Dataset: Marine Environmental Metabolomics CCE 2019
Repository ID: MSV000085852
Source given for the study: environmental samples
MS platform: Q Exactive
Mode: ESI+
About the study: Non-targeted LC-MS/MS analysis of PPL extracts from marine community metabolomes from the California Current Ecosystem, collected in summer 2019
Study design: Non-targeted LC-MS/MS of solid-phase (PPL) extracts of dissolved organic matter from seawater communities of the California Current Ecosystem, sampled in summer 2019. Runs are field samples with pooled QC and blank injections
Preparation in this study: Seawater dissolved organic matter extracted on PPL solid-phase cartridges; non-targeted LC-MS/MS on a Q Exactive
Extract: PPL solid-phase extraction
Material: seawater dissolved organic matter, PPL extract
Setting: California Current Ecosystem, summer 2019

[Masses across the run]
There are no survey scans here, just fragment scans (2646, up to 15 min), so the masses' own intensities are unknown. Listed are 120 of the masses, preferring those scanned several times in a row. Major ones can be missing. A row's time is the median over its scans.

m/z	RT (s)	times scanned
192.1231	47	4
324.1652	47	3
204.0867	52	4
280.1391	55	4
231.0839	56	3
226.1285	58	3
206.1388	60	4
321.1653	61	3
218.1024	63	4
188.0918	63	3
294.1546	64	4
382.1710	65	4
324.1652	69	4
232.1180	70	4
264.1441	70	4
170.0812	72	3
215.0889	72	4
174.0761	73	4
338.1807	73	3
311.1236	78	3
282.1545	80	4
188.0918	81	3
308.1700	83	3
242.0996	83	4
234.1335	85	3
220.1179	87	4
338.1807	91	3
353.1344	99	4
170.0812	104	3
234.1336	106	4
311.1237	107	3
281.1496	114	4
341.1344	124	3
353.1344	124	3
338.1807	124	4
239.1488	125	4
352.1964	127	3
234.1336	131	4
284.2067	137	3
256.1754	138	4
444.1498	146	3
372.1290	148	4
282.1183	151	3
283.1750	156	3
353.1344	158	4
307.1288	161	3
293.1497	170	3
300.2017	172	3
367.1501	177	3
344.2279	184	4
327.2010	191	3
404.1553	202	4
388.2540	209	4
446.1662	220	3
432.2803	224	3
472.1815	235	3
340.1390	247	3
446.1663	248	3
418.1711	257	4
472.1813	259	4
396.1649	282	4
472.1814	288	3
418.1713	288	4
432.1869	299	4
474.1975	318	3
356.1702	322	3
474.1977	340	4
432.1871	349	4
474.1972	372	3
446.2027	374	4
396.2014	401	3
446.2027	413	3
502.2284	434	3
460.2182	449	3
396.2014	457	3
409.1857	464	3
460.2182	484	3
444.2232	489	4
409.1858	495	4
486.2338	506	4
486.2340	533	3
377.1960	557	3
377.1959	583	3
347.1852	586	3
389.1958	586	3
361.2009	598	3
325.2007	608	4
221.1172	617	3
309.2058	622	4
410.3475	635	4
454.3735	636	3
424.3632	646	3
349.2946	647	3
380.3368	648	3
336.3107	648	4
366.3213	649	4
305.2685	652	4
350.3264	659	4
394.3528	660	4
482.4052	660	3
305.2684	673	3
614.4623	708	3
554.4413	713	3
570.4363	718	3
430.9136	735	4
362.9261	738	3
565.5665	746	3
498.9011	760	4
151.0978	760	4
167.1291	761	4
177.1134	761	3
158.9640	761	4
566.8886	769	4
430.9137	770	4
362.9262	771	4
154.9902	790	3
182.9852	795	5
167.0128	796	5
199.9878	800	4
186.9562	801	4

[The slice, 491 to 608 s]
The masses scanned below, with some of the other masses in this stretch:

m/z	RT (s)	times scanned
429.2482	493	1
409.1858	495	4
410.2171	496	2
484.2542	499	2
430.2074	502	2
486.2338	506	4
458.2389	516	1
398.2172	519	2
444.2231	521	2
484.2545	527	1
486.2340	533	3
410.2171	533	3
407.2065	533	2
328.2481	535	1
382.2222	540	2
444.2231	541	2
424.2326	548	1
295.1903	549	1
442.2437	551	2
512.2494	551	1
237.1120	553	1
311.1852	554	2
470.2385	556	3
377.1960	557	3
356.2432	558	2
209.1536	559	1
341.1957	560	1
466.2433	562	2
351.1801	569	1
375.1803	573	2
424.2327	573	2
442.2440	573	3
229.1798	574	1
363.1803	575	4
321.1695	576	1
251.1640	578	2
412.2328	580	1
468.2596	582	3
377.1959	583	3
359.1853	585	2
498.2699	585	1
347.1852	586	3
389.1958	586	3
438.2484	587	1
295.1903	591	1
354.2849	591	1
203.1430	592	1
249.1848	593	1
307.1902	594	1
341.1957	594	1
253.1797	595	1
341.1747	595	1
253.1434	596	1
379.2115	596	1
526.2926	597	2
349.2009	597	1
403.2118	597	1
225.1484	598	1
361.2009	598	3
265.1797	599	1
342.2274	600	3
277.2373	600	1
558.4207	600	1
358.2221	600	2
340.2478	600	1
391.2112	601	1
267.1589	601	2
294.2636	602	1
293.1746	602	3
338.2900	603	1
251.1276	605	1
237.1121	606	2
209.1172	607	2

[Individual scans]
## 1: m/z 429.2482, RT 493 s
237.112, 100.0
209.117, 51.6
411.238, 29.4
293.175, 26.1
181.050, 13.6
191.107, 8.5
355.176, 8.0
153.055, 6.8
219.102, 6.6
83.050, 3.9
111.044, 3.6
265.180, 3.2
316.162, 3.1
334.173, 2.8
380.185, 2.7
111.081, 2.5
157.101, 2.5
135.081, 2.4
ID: Composition C22H37O8+; not identified further.
Peaks:
- 153.055: C8H9O3+
- 181.050: C9H9O4+
- 191.107: C12H15O2+
- 209.117: C12H17O3+
- 219.102: C13H15O3+
- 237.112: C13H17O4+ (loss of C9H20O4)
- 293.175: C17H25O4+ (loss of C5H12O4)
- 355.176: C18H27O7+ (loss of C4H10O)
- 411.238: C22H35O7+ (loss of H2O)

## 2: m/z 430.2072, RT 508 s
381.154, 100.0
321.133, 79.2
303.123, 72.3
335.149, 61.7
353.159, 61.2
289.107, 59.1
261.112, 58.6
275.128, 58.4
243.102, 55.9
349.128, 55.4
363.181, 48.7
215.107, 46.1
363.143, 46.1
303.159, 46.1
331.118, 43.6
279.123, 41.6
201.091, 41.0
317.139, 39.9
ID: C20H32NO9+; most likely C20H28O9 as [M+NH4]+. No structure assigned.
Peaks:
- 201.091: C13H13O2+
- 215.107: C14H15O2+
- 279.123: C15H19O5+ (loss of C5H13NO4)
- 303.123: C17H19O5+
- 303.159: C18H23O4+
- 317.139: C18H21O5+
- 321.133: C17H21O6+
- 331.118: C18H19O6+
- 335.149: C18H23O6+
- 349.128: C18H21O7+
- 353.159: C18H25O7+ (loss of C2H7NO2)

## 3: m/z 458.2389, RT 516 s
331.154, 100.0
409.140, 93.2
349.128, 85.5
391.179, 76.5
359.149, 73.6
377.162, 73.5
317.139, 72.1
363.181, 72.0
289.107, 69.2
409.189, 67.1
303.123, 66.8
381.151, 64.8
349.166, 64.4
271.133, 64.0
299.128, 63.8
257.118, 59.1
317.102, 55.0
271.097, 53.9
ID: C22H36NO9+; most likely C22H32O9 as [M+NH4]+. No structure assigned.

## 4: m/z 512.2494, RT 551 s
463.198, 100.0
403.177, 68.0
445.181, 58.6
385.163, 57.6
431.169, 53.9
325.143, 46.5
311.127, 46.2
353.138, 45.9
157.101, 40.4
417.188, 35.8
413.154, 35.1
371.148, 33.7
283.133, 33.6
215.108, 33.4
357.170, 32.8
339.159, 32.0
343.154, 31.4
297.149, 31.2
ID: C25H38NO10+; most likely C25H34O10 as [M+NH4]+. No structure assigned.
Peaks:
- 157.101: C12H13+
- 215.108: C14H15O2+
- 403.177: C22H27O7+
- 463.198: C24H31O9+

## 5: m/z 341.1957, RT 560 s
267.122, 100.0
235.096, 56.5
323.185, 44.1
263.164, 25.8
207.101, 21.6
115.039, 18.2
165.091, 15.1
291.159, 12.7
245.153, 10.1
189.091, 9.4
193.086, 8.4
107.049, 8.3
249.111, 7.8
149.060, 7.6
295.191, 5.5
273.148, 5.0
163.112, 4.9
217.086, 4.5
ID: C18H29O6+; most likely C18H28O6 as [M+H]+. No structure assigned.

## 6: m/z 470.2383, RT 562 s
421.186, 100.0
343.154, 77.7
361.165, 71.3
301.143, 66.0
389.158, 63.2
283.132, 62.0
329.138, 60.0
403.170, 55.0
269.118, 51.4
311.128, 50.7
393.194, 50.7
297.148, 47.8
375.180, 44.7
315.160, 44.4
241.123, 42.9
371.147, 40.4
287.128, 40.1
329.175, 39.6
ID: C23H36NO9+; most likely C23H32O9 as [M+NH4]+. No structure assigned.
Peaks:
- 241.123: C16H17O2+
- 329.175: C20H25O4+
- 343.154: C20H23O5+
- 361.165: C20H25O6+
- 375.180: C21H27O6+
- 421.186: C22H29O8+

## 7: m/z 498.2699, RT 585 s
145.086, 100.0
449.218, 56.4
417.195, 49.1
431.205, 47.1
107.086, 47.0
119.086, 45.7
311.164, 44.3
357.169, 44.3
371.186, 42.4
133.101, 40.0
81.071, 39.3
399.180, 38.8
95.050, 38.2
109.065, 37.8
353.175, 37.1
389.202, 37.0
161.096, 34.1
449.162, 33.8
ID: Best ion formula, uncertain: C25H40NO9+. This ion alone may not settle the call.
Peaks:
- 81.071: C6H9+
- 95.050: C6H7O+
- 107.086: C8H11+
- 109.065: C7H9O+
- 119.086: C9H11+
- 133.101: C10H13+
- 145.086: C7H13O3+
- 161.096: C11H13O+
- 353.175: C22H25O4+
- 371.186: C22H27O5+
- 399.180: C23H27O6+
- 449.218: C24H33O8+

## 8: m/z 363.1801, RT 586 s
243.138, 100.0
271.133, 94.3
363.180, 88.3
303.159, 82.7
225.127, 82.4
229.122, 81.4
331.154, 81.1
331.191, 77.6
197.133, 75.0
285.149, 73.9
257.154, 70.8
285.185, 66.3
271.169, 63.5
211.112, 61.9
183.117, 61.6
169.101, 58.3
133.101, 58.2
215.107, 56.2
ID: C20H27O6+; most likely C20H26O6 as [M+H]+. No structure assigned.
Peaks:
- 133.101: C10H13+
- 169.101: C13H13+ (loss of C7H14O6)
- 183.117: C14H15+ (loss of C6H12O6)
- 197.133: C15H17+ (loss of C5H10O6)
- 211.112: C15H15O+ (loss of C5H12O5)
- 215.107: C14H15O2+ (loss of C6H12O4)
- 225.127: C16H17O+ (loss of C4H10O5)
- 229.122: C15H17O2+ (loss of C5H10O4)
- 243.138: C16H19O2+ (loss of C4H8O4)
- 257.154: C17H21O2+ (loss of C3H6O4)
- 271.133: C17H19O3+ (loss of C3H8O3)
- 271.169: C18H23O2+ (loss of C2H4O4)
- 285.149: C18H21O3+ (loss of C2H6O3)
- 303.159: C18H23O4+ (loss of C2H4O2)
- 363.180: C20H27O6+ (precursor)

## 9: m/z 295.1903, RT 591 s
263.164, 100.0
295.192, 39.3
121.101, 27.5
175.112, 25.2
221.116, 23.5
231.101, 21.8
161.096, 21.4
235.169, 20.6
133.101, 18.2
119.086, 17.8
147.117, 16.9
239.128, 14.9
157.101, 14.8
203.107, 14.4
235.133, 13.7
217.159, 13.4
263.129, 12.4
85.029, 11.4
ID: Composition C17H27O4+; not identified further.
Peaks:
- 85.029: C4H5O2+
- 119.086: C9H11+ (loss of C8H16O4)
- 121.101: C9H13+ (loss of C8H14O4)
- 133.101: C10H13+ (loss of C7H14O4)
- 147.117: C11H15+ (loss of C6H12O4)
- 157.101: C12H13+
- 161.096: C11H13O+ (loss of C6H14O3)
- 175.112: C12H15O+ (loss of C5H12O3)
- 217.159: C15H21O+ (loss of C2H6O3)
- 235.133: C14H19O3+ (loss of C3H8O)
- 239.128: C13H19O4+ (loss of C4H8)
- 263.164: C16H23O3+ (loss of CH4O)
- 295.192: C17H27O4+ (precursor)

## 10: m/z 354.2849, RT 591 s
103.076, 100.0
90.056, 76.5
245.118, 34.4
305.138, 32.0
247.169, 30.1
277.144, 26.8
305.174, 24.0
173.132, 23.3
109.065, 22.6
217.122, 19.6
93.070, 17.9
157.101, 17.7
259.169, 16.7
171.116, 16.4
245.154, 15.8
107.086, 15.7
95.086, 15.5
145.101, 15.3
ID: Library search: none. No confident formula. By mass alone: 145.101 C11H13+, 109.065 C7H9O+, 107.086 C8H11+, 103.076 C5H11O2+, 95.086 C7H11+, 93.070 C7H9+, 90.056 C3H8NO2+.

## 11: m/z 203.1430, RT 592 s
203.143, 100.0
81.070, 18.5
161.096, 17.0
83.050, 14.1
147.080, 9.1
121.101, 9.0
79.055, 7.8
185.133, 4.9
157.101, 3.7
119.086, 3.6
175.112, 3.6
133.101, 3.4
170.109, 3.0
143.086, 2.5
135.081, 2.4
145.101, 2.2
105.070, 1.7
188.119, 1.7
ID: Composition C14H19O+; not identified further.
Peaks:
- 79.055: C6H7+ (loss of C8H12O)
- 81.070: C6H9+ (loss of C8H10O)
- 83.050: C5H7O+ (loss of C9H12)
- 105.070: C8H9+ (loss of C6H10O)
- 119.086: C9H11+ (loss of C5H8O)
- 121.101: C9H13+ (loss of C5H6O)
- 133.101: C10H13+ (loss of C4H6O)
- 135.081: C9H11O+ (loss of C5H8)
- 143.086: C11H11+ (loss of C3H8O)
- 145.101: C11H13+ (loss of C3H6O)
- 147.080: C10H11O+ (loss of C4H8)
- 157.101: C12H13+ (loss of C2H6O)
- 161.096: C11H13O+ (loss of C3H6)
- 170.109: C13H14+•
- 175.112: C12H15O+ (loss of C2H4)
- 185.133: C14H17+ (loss of H2O)
- 203.143: C14H19O+ (precursor)

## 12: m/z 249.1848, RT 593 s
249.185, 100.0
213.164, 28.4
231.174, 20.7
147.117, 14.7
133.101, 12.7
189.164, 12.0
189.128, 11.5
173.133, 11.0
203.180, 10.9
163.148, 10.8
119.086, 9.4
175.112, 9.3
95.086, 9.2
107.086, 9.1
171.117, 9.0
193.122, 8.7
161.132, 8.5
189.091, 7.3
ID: Composition C16H25O2+; not identified further.
Peaks:
- 95.086: C7H11+ (loss of C9H14O2)
- 107.086: C8H11+ (loss of C8H14O2)
- 119.086: C9H11+ (loss of C7H14O2)
- 133.101: C10H13+ (loss of C6H12O2)
- 147.117: C11H15+ (loss of C5H10O2)
- 161.132: C12H17+ (loss of C4H8O2)
- 163.148: C12H19+ (loss of C4H6O2)
- 171.117: C13H15+
- 173.133: C13H17+ (loss of C3H8O2)
- 175.112: C12H15O+ (loss of C4H10O)
- 189.128: C13H17O+ (loss of C3H8O)
- 189.164: C14H21+ (loss of C2H4O2)
- 193.122: C12H17O2+ (loss of C4H8)
- 203.180: C15H23+ (loss of CH2O2)
- 213.164: C16H21+ (loss of 2 H2O)
- 231.174: C16H23O+ (loss of H2O)
- 249.185: C16H25O2+ (precursor)

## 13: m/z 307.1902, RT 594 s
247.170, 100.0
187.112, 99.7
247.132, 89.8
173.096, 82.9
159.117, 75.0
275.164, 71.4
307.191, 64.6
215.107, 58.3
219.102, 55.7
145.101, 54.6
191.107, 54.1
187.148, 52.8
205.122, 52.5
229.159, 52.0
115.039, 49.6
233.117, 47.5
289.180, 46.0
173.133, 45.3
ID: Composition C18H27O4+; not identified further.
Peaks:
- 115.039: C5H7O3+ (loss of C13H20O)
- 145.101: C11H13+ (loss of C7H14O4)
- 159.117: C12H15+ (loss of C6H12O4)
- 173.096: C12H13O+ (loss of C6H14O3)
- 173.133: C13H17+ (loss of C5H10O4)
- 187.112: C13H15O+ (loss of C5H12O3)
- 187.148: C14H19+ (loss of C4H8O4)
- 191.107: C12H15O2+ (loss of C6H12O2)
- 205.122: C13H17O2+ (loss of C5H10O2)
- 219.102: C13H15O3+ (loss of C5H12O)
- 229.159: C16H21O+ (loss of C2H6O3)
- 233.117: C14H17O3+ (loss of C4H10O)
- 247.170: C16H23O2+ (loss of C2H4O2)
- 275.164: C17H23O3+ (loss of CH4O)
- 289.180: C18H25O3+ (loss of H2O)
- 307.191: C18H27O4+ (precursor)

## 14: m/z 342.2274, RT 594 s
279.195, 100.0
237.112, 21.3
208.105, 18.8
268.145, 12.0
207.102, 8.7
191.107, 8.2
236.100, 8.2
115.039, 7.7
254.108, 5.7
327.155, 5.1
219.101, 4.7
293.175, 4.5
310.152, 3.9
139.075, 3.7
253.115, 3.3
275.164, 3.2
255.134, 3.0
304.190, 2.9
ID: C18H32NO5+; most likely C18H28O5 as [M+NH4]+. No structure assigned.
Peaks:
- 115.039: C5H7O3+
- 279.195: C17H27O3+ (loss of CH5NO2)
- 293.175: C17H25O4+

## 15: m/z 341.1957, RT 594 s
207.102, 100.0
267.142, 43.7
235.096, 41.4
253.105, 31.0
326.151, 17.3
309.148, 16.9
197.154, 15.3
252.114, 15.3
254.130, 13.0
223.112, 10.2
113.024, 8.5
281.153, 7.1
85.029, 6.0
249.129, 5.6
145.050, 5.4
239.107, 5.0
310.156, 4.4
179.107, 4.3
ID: Composition C18H29O6+; not identified further. This scan alone may not settle the call.

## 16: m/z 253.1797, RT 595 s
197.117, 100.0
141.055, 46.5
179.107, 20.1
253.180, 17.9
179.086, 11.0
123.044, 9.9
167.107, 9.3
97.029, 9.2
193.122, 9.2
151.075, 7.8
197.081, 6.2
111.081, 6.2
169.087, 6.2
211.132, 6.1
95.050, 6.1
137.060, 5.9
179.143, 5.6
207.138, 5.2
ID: C15H25O3+; most likely C15H24O3 as [M+H]+. No structure assigned.
Peaks:
- 95.050: C6H7O+ (loss of C9H18O2)
- 97.029: C5H5O2+ (loss of C10H20O)
- 111.081: C7H11O+ (loss of C8H14O2)
- 123.044: C7H7O2+ (loss of C8H18O)
- 137.060: C8H9O2+ (loss of C7H16O)
- 141.055: C7H9O3+ (loss of C8H16)
- 151.075: C9H11O2+ (loss of C6H14O)
- 167.107: C10H15O2+ (loss of C5H10O)
- 169.087: C9H13O3+ (loss of C6H12)
- 179.107: C11H15O2+ (loss of C4H10O)
- 179.143: C12H19O+ (loss of C3H6O2)
- 193.122: C12H17O2+ (loss of C3H8O)
- 197.117: C11H17O3+ (loss of C4H8)
- 207.138: C13H19O2+ (loss of C2H6O)
- 253.180: C15H25O3+ (precursor)

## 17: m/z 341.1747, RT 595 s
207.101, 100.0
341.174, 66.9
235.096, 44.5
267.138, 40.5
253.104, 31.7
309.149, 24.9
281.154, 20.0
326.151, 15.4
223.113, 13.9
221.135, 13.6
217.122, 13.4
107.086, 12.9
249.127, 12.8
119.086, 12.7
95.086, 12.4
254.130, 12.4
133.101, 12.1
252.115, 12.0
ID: Composition C21H25O4+; not identified further.
Peaks:
- 95.086: C7H11+
- 107.086: C8H11+
- 119.086: C9H11+
- 133.101: C10H13+
- 207.101: C12H15O3+ (loss of C9H10O)
- 217.122: C14H17O2+ (loss of C7H8O2)
- 223.113: C16H15O+ (loss of C5H10O3)
- 252.115: C17H16O2+•
- 267.138: C18H19O2+ (loss of C3H6O2)
- 281.154: C19H21O2+ (loss of C2H4O2)
- 309.149: C20H21O3+ (loss of CH4O)
- 326.151: C20H22O4+•
- 341.174: C21H25O4+ (precursor)

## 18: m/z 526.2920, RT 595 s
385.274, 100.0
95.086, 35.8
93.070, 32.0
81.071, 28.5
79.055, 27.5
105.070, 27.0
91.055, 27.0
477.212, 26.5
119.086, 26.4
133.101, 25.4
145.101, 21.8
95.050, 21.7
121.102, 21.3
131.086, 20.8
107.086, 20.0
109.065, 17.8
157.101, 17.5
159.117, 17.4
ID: Fragments are those of a lysophosphatidylethanolamine. Mass fits LPE 22:6, C27H44NO7P, as [M+H]+.
Peaks:
- 79.055: C6H7+
- 81.071: C6H9+
- 91.055: C7H7+
- 93.070: C7H9+
- 95.050: C6H7O+
- 95.086: C7H11+
- 105.070: C8H9+
- 107.086: C8H11+
- 109.065: C7H9O+
- 119.086: C9H11+
- 121.102: C9H13+
- 131.086: C10H11+
- 133.101: C10H13+
- 145.101: C11H13+
- 157.101: C12H13+
- 159.117: C12H15+
- 385.274: C25H37O3+ (loss of C2H8NO4P)

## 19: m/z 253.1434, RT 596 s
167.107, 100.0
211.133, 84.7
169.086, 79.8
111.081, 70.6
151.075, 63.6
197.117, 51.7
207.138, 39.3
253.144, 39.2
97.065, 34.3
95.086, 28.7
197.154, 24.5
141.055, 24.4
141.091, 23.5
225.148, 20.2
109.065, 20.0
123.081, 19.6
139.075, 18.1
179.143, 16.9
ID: Composition C14H21O4+; not identified further.
Peaks:
- 95.086: C7H11+ (loss of C7H10O4)
- 97.065: C6H9O+ (loss of C8H12O3)
- 109.065: C7H9O+ (loss of C7H12O3)
- 111.081: C7H11O+ (loss of C7H10O3)
- 123.081: C8H11O+ (loss of C6H10O3)
- 139.075: C8H11O2+ (loss of C6H10O2)
- 141.055: C7H9O3+ (loss of C7H12O)
- 141.091: C8H13O2+ (loss of C6H8O2)
- 151.075: C9H11O2+ (loss of C5H10O2)
- 167.107: C10H15O2+ (loss of C4H6O2)
- 169.086: C9H13O3+ (loss of C5H8O)
- 179.143: C12H19O+ (loss of C2H2O3)
- 197.117: C11H17O3+ (loss of C3H4O)
- 197.154: C12H21O2+ (loss of C2O2)
- 207.138: C13H19O2+ (loss of CH2O2)
- 211.133: C12H19O3+ (loss of C2H2O)
- 253.144: C14H21O4+ (precursor)

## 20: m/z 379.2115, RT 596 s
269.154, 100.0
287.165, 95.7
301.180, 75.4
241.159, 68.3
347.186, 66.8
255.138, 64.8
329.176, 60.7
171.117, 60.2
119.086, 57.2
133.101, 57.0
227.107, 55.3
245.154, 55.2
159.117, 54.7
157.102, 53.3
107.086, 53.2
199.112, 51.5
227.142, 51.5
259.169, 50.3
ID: C21H31O6+; most likely C21H30O6 as [M+H]+. No structure assigned.
Peaks:
- 107.086: C8H11+
- 119.086: C9H11+
- 133.101: C10H13+
- 157.102: C12H13+
- 159.117: C12H15+
- 171.117: C13H15+
- 199.112: C14H15O+ (loss of C7H16O5)
- 241.159: C17H21O+ (loss of C4H10O5)
- 245.154: C16H21O2+ (loss of C5H10O4)
- 269.154: C18H21O2+
- 287.165: C18H23O3+ (loss of C3H8O3)
- 301.180: C19H25O3+ (loss of C2H6O3)
- 329.176: C20H25O4+
- 347.186: C20H27O5+ (loss of CH4O)

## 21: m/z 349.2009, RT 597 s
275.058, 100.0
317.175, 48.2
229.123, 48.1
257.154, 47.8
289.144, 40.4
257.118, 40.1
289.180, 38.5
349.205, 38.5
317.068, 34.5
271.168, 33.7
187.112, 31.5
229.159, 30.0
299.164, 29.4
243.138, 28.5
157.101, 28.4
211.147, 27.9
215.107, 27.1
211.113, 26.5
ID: C20H29O5+; most likely C20H28O5 as [M+H]+. No structure assigned.
Peaks:
- 157.101: C12H13+ (loss of C8H16O5)
- 187.112: C13H15O+ (loss of C7H14O4)
- 215.107: C14H15O2+ (loss of C6H14O3)
- 229.123: C15H17O2+ (loss of C5H12O3)
- 229.159: C16H21O+ (loss of C4H8O4)
- 243.138: C16H19O2+ (loss of C4H10O3)
- 257.154: C17H21O2+ (loss of C3H8O3)
- 289.144: C17H21O4+ (loss of C3H8O)
- 289.180: C18H25O3+ (loss of C2H4O2)
- 299.164: C19H23O3+
- 317.175: C19H25O4+ (loss of CH4O)
- 349.205: C20H29O5+ (precursor)

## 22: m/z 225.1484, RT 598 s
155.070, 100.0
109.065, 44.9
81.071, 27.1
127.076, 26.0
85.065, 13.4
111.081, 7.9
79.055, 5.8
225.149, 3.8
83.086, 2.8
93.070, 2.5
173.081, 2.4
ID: Composition C13H21O3+; not identified further.
Peaks:
- 79.055: C6H7+ (loss of C7H14O3)
- 81.071: C6H9+ (loss of C7H12O3)
- 85.065: C5H9O+ (loss of C8H12O2)
- 109.065: C7H9O+ (loss of C6H12O2)
- 111.081: C7H11O+ (loss of C6H10O2)
- 127.076: C7H11O2+ (loss of C6H10O)
- 155.070: C8H11O3+ (loss of C5H10)
- 225.149: C13H21O3+ (precursor)

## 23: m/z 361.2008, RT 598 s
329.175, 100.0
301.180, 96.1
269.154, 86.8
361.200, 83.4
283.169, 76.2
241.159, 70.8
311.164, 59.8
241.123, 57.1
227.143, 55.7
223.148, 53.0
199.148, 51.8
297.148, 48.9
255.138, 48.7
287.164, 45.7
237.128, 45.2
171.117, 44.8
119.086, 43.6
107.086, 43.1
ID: Composition C21H29O5+; not identified further.
Peaks:
- 107.086: C8H11+
- 119.086: C9H11+
- 171.117: C13H15+ (loss of C8H14O5)
- 199.148: C15H19+ (loss of C6H10O5)
- 223.148: C17H19+ (loss of C4H10O5)
- 227.143: C16H19O+ (loss of C5H10O4)
- 241.123: C16H17O2+ (loss of C5H12O3)
- 241.159: C17H21O+ (loss of C4H8O4)
- 255.138: C17H19O2+ (loss of C4H10O3)
- 269.154: C18H21O2+ (loss of C3H8O3)
- 283.169: C19H23O2+ (loss of C2H6O3)
- 287.164: C18H23O3+ (loss of C3H6O2)
- 297.148: C19H21O3+
- 301.180: C19H25O3+ (loss of C2H4O2)
- 311.164: C20H23O3+
- 329.175: C20H25O4+ (loss of CH4O)
- 361.200: C21H29O5+ (precursor)

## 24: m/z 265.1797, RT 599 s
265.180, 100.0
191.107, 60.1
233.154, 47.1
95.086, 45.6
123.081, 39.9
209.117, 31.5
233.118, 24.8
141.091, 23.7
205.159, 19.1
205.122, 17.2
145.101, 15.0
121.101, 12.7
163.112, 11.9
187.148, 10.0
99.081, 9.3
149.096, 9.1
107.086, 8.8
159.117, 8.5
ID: Composition C16H25O3+; not identified further.
Peaks:
- 95.086: C7H11+ (loss of C9H14O3)
- 99.081: C6H11O+ (loss of C10H14O2)
- 107.086: C8H11+ (loss of C8H14O3)
- 121.101: C9H13+ (loss of C7H12O3)
- 123.081: C8H11O+ (loss of C8H14O2)
- 141.091: C8H13O2+ (loss of C8H12O)
- 145.101: C11H13+ (loss of C5H12O3)
- 149.096: C10H13O+ (loss of C6H12O2)
- 159.117: C12H15+ (loss of C4H10O3)
- 163.112: C11H15O+ (loss of C5H10O2)
- 187.148: C14H19+ (loss of C2H6O3)
- 191.107: C12H15O2+ (loss of C4H10O)
- 205.122: C13H17O2+ (loss of C3H8O)
- 205.159: C14H21O+ (loss of C2H4O2)
- 209.117: C12H17O3+ (loss of C4H8)
- 233.154: C15H21O2+ (loss of CH4O)
- 265.180: C16H25O3+ (precursor)

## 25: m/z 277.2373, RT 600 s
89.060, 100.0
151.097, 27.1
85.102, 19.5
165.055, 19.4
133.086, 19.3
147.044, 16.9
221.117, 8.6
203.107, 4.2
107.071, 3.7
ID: Tentatively 2-[2-(2-nonoxyethoxy)ethoxy]ethanol, CCCCCCCCCOCCOCCOCCO (C15H32O4, [M+H]+). Likely class: Organooxygen compounds.
Peaks:
- 85.102: C6H13+ (loss of C9H20O4)
- 151.097: C6H15O4+ (loss of C9H18)
Chance of each structure for C15H32O4 [M+H]+:
- 0.62 2-[2-(2-nonoxyethoxy)ethoxy]ethanol, CCCCCCCCCOCCOCCOCCO
- 0.38 none of these

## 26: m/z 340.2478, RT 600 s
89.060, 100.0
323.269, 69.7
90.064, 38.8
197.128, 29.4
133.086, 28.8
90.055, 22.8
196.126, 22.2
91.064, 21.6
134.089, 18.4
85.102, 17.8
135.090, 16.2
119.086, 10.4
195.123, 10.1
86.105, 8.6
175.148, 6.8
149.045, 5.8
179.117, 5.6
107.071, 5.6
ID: Composition C19H34NO4+; not identified further.

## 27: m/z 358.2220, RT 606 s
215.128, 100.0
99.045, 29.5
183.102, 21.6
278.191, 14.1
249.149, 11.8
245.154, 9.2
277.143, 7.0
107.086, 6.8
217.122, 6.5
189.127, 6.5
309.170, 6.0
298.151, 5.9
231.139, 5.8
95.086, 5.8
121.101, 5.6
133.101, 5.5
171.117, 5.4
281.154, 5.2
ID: C18H32NO6+; most likely C18H28O6 as [M+NH4]+. No structure assigned. This scan alone may not settle the call.
Peaks:
- 95.086: C7H11+
- 99.045: C5H7O2+
- 107.086: C8H11+
- 121.101: C9H13+
- 133.101: C10H13+
- 171.117: C13H15+
- 183.102: C10H15O3+ (loss of C8H17NO3)
- 189.127: C13H17O+
- 215.128: C11H19O4+ (loss of C7H13NO2)
- 231.139: C15H19O2+
- 245.154: C16H21O2+
- 249.149: C15H21O3+
- 277.143: C16H21O4+
- 309.170: C17H25O5+

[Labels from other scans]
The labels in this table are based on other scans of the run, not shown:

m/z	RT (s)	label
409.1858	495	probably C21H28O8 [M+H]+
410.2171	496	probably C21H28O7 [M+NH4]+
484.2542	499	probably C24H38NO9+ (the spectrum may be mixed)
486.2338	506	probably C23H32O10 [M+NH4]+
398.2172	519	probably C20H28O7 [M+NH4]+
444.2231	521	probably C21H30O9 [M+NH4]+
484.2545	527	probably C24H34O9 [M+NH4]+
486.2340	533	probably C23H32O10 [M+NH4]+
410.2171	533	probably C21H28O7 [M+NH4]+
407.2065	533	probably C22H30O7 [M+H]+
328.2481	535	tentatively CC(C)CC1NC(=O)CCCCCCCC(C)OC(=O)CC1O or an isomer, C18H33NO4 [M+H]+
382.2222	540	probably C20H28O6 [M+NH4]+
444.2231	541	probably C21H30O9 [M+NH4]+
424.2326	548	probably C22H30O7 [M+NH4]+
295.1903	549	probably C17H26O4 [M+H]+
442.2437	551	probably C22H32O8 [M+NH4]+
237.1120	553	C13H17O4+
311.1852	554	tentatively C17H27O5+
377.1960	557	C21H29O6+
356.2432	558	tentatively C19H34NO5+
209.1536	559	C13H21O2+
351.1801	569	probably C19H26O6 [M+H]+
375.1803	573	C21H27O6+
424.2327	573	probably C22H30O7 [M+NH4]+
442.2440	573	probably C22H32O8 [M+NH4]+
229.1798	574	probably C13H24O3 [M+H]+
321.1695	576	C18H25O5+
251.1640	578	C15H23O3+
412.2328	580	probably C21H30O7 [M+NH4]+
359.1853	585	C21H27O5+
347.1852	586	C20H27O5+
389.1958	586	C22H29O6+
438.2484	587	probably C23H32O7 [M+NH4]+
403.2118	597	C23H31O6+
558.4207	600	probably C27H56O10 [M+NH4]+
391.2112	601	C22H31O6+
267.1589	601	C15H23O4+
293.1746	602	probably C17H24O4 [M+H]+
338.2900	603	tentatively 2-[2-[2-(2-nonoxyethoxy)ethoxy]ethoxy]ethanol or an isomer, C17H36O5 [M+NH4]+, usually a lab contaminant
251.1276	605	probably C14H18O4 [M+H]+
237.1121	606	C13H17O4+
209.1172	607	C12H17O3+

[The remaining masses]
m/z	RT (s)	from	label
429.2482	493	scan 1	C22H37O8+
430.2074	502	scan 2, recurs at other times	probably C20H28O9 [M+NH4]+ (perhaps background, or a peak's tail)
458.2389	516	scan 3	probably C22H32O9 [M+NH4]+
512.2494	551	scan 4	probably C25H34O10 [M+NH4]+
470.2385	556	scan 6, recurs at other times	probably C23H32O9 [M+NH4]+ (perhaps background, or a peak's tail)
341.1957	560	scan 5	probably C18H28O6 [M+H]+
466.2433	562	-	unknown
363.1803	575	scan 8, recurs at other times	probably C20H26O6 [M+H]+ (perhaps background, or a peak's tail)
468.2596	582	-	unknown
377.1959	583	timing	probably [M+H-H2O]+ of the molecule that gives 412.2328 (C21H30O7)
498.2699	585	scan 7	tentatively C25H40NO9+
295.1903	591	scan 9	C17H27O4+
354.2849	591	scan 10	unknown
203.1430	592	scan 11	C14H19O+
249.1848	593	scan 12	C16H25O2+
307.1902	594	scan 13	C18H27O4+
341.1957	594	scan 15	probably C18H29O6+
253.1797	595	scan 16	probably C15H24O3 [M+H]+
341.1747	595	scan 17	C21H25O4+
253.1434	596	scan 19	C14H21O4+
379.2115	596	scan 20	probably C21H30O6 [M+H]+
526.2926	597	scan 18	LPE 22:6, C27H44NO7P [M+H]+
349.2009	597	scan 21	probably C20H28O5 [M+H]+
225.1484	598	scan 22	C13H21O3+
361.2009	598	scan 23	C21H29O5+
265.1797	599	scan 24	C16H25O3+
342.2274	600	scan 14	probably C18H28O5 [M+NH4]+
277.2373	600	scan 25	tentatively 2-[2-(2-nonoxyethoxy)ethoxy]ethanol, C15H32O4 [M+H]+, usually a lab contaminant
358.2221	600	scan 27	probably C18H28O6 [M+NH4]+
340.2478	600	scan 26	probably C19H34NO4+
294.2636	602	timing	probably [M+NH4]+ of the molecule that gives 277.2373 (tentatively 2-[2-(2-nonoxyethoxy)ethoxy]ethanol), usually a lab contaminant

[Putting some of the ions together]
- At 580 s, 2 masses probably come from one molecule, C21H30O7: 412.2328 [M+NH4]+ and 377.1959 [M+H-H2O]+.
- At 600 s, 2 masses probably come from one molecule, tentatively 2-[2-(2-nonoxyethoxy)ethoxy]ethanol (C15H32O4), usually a lab contaminant: 277.2373 [M+H]+ and 294.2636 [M+NH4]+.